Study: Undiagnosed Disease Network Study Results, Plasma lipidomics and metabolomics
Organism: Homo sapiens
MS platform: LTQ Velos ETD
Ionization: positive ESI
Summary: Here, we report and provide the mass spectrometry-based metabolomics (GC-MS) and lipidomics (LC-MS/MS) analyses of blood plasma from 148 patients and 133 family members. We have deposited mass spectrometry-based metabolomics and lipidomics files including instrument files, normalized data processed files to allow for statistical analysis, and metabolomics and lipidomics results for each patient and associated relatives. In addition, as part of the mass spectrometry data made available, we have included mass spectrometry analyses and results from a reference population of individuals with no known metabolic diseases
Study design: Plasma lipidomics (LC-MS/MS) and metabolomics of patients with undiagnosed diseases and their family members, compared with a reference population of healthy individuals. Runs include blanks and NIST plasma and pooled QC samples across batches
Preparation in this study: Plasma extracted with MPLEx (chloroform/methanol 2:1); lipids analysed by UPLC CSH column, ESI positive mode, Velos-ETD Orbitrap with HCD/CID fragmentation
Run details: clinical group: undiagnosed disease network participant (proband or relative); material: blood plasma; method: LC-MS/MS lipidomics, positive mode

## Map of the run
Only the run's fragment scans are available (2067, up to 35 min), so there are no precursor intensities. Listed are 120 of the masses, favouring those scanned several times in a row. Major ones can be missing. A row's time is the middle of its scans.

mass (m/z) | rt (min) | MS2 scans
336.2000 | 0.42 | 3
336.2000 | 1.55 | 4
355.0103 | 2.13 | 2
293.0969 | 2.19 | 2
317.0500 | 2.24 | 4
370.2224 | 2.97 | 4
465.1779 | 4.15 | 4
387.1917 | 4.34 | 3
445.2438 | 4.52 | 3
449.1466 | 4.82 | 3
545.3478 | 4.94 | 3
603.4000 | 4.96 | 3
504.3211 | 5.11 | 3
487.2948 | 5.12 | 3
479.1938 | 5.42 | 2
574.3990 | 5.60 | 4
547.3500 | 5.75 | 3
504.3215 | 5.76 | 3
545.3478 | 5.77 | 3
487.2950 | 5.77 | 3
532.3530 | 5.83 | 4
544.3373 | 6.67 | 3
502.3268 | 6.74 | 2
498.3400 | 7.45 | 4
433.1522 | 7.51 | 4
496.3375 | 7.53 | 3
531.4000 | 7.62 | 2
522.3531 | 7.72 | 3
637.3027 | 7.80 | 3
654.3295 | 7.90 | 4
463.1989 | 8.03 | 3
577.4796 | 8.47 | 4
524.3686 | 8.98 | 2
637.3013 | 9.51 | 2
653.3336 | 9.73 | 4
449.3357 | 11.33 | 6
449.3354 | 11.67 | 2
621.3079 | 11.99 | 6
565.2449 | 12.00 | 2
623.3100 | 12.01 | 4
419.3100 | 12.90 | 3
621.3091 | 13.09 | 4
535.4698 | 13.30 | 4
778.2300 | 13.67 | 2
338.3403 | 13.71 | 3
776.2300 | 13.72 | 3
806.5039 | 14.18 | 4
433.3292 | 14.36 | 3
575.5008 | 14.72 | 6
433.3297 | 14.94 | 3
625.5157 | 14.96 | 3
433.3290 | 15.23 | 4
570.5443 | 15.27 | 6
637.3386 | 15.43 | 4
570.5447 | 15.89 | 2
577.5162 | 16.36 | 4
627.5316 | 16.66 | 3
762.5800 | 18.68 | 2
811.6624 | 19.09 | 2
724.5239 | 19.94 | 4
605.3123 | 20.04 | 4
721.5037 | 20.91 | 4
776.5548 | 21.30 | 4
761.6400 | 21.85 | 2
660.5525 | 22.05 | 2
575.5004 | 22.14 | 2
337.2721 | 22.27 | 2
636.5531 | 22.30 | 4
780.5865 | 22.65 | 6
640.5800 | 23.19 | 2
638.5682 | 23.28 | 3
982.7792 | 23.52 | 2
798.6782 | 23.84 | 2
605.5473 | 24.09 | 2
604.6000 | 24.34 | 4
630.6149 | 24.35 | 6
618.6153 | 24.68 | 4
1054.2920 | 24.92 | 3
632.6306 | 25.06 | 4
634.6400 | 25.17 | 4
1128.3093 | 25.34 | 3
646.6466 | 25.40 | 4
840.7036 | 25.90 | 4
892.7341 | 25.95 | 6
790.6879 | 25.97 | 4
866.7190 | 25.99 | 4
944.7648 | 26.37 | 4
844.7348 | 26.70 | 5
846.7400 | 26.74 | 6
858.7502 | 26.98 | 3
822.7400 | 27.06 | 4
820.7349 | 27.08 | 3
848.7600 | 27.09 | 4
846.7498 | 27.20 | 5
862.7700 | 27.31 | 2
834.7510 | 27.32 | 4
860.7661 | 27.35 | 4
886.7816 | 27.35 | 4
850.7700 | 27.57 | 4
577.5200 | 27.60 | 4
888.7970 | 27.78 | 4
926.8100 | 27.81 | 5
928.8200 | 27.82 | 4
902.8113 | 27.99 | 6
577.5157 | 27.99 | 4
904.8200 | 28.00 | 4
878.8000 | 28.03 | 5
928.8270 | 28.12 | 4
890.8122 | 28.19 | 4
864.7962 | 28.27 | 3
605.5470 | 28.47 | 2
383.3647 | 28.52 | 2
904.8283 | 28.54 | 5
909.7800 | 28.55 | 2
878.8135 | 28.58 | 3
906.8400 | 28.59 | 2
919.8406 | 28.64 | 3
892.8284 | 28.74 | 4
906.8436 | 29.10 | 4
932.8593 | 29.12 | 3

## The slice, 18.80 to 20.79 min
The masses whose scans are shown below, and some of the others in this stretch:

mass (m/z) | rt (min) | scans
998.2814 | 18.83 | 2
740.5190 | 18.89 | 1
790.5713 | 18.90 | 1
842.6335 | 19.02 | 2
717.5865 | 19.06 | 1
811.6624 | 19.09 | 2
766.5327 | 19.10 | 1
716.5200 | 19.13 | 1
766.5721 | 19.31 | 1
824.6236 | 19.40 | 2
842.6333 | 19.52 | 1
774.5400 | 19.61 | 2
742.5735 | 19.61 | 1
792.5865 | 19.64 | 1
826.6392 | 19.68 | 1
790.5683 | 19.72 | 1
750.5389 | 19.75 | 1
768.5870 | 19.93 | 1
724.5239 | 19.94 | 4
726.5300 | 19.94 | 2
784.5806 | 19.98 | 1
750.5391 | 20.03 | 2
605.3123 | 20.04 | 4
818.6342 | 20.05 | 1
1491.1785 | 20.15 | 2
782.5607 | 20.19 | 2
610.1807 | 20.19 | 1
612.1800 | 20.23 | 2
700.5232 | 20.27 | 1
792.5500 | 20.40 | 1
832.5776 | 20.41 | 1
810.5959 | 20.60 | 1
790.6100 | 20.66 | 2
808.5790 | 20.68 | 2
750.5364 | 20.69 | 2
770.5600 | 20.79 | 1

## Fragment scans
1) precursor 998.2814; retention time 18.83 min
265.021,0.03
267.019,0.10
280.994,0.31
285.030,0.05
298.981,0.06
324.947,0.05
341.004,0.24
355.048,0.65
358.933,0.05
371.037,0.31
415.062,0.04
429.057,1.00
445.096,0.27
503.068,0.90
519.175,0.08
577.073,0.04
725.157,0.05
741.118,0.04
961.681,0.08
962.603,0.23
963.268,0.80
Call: Likely siloxane background ion. A better scan would help confirm this.

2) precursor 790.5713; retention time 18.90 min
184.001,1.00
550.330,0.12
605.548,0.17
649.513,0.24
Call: Best ion formula, uncertain: C46H81NO7P+. A better scan would help confirm this.
Assigned peaks:
m/z 184.001 C3H7NO6P+
m/z 605.548 C39H73O4+
m/z 649.513 C36H74O7P+

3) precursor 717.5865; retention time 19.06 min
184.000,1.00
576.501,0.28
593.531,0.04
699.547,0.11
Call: Tentatively the lipid PE-Cer 38:1;O2 (C40H81N2O6P, [M+H]+). A better scan would help confirm this.
Assigned peaks:
m/z 184.000 C3H7NO6P+

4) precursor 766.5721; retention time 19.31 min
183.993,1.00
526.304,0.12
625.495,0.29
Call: Best ion formula, uncertain: C44H81NO7P+. A better scan would help confirm this.

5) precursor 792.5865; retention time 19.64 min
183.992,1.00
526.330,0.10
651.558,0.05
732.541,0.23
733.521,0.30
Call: Best ion formula, uncertain: C46H83NO7P+. A better scan would help confirm this.
Assigned peaks:
m/z 183.992 C7H5O4P+•
m/z 732.541 C44H77O6P+•

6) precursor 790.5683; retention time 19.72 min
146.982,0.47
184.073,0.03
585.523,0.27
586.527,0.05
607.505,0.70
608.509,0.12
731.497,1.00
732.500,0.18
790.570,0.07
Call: Ion C44H82NNaO7P+, likely [M+Na]+ of C44H82NO7P; structure open.
Assigned peaks:
m/z 146.982 C2H5NaO4P+
m/z 585.523 C39H69O3+
m/z 731.497 C41H73NaO7P+
m/z 790.570 C44H82NNaO7P+ precursor

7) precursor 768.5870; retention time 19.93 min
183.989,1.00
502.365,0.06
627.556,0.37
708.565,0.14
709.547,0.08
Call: Best ion formula, uncertain: C44H83NO7P+. A better scan would help confirm this.

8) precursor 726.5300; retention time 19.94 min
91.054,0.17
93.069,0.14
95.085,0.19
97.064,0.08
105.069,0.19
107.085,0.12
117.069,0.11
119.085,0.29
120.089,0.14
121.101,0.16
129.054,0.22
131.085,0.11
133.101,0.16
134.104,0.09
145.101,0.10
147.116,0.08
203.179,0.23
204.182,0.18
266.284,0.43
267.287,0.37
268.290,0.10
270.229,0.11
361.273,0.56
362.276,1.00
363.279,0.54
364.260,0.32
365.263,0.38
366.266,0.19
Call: Best ion formula, uncertain: C41H75NO7P+. What was isolated is the M+2 isotope of that ion.

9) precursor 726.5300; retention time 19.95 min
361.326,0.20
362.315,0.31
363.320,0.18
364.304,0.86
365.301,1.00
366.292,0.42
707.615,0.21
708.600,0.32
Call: Best ion formula, uncertain: C41H75NO7P+. What was isolated is the M+2 isotope of that ion.

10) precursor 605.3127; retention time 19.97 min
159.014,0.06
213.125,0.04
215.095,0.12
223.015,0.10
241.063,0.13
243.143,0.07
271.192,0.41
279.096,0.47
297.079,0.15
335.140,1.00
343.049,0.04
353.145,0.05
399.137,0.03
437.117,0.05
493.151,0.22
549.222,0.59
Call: Ion formula C33H51O6P2+; adduct and structure open. A better scan would help confirm this.

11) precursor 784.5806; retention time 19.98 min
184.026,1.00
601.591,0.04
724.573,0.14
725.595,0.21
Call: Best ion formula, uncertain: C44H83NO8P+. Some main peaks are unassigned, so the spectrum may be mixed.

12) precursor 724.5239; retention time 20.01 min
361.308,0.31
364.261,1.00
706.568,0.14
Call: Probably PE 36:3, C41H76NO8P, as [M+H-H2O]+.
Assigned peaks:
m/z 364.261 C25H34NO+

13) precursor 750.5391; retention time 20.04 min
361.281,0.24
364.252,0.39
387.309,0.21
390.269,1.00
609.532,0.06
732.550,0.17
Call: Best ion formula, uncertain: C43H77NO7P+.

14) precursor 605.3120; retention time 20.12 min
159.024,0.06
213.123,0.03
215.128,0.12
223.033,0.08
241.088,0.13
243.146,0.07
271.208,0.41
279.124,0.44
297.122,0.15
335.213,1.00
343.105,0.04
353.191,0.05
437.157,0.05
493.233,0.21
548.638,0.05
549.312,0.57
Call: Ion formula C33H51O6P2+; adduct and structure open. A better scan would help confirm this.

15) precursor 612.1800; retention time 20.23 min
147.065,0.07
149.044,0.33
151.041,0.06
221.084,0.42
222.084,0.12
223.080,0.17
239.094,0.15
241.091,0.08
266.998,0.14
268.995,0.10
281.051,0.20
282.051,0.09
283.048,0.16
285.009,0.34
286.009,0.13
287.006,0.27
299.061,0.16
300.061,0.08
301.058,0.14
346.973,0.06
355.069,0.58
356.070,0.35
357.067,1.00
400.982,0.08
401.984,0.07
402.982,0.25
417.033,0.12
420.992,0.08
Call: Small ions: 149.044 C5H9O5+, 147.065 C6H11O4+.

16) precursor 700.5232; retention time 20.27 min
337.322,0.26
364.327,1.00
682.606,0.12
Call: Best ion formula, uncertain: C39H75NO7P+. A better scan would help confirm this.

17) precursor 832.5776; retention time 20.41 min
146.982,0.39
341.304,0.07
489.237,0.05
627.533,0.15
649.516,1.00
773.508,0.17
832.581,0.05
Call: Tentatively the lipid PC 38:4 (C46H84NO8P, [M+Na]+).
Assigned peaks:
m/z 146.982 C2H5NaO4P+
m/z 341.304 C21H41O3+
m/z 489.237 C25H39NaO6P+
m/z 627.533 C41H71O4+
m/z 773.508 C43H75NaO8P+
m/z 832.581 C46H84NNaO8P+ precursor

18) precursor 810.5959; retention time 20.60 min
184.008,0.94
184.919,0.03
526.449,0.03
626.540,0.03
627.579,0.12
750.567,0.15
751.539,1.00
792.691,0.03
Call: Best ion formula, uncertain: C46H85NO8P+. Some main peaks are unassigned, so the spectrum may be mixed.

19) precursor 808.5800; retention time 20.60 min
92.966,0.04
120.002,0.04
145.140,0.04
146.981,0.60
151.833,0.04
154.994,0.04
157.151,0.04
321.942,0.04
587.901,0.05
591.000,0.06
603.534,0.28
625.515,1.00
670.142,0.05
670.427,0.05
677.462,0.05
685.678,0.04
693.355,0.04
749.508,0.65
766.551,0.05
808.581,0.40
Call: Best ion formula, uncertain: C44H84NNaO8P+.
Assigned peaks:
m/z 146.981 C2H5NaO4P+
m/z 154.994 C4H4NaO5+
m/z 603.534 C39H71O4+
m/z 749.508 C41H75NaO8P+
m/z 808.581 C44H84NNaO8P+ precursor

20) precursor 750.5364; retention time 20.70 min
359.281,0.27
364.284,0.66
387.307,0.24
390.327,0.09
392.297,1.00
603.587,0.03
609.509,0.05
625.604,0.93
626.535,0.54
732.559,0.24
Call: Ion formula C43H77NO7P+; adduct and structure open. A better scan would help confirm this.

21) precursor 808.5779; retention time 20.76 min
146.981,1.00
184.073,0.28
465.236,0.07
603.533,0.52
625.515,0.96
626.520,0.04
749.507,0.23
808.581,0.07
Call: Ion formula C44H84NNaO8P+; adduct and structure open.
Assigned peaks:
m/z 146.981 C2H5NaO4P+
m/z 465.236 C23H39NaO6P+
m/z 603.533 C39H71O4+
m/z 749.507 C41H75NaO8P+
m/z 808.581 C44H84NNaO8P+ precursor

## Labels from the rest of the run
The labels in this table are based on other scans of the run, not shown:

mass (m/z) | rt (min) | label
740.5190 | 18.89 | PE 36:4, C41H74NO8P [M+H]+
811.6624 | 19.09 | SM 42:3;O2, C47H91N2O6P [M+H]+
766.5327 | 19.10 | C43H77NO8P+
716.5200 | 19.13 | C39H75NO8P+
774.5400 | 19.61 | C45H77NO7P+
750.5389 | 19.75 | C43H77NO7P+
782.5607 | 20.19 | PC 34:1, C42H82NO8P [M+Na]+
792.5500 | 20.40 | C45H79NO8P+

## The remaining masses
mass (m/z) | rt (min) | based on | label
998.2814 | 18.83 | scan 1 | probably a siloxane background ion
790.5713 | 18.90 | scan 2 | tentatively C46H81NO7P+
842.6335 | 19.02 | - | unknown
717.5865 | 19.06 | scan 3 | tentatively PE-Cer 38:1;O2, C40H81N2O6P [M+H]+
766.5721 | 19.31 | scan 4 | tentatively C44H81NO7P+
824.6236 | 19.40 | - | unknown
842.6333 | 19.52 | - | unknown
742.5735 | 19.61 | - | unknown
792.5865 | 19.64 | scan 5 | tentatively C46H83NO7P+
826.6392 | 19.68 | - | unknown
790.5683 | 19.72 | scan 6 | probably C44H82NO7P [M+Na]+
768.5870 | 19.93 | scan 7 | tentatively C44H83NO7P+
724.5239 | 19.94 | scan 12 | likely PE 36:3, C41H76NO8P [M+H-H2O]+
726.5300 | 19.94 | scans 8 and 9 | perhaps an isotope peak of C41H75NO7P+
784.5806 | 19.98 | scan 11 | tentatively C44H83NO8P+ (the spectrum may be mixed)
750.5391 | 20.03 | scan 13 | tentatively C43H77NO7P+
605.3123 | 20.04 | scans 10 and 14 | probably C33H51O6P2+
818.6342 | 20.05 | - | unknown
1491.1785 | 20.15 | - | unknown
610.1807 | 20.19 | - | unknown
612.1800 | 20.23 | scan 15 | unknown
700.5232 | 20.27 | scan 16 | tentatively C39H75NO7P+
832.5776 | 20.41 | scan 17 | tentatively PC 38:4, C46H84NO8P [M+Na]+
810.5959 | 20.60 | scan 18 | tentatively C46H85NO8P+ (the spectrum may be mixed)
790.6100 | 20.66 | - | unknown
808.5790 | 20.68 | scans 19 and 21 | tentatively C44H84NNaO8P+
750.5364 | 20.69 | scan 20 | probably C43H77NO7P+
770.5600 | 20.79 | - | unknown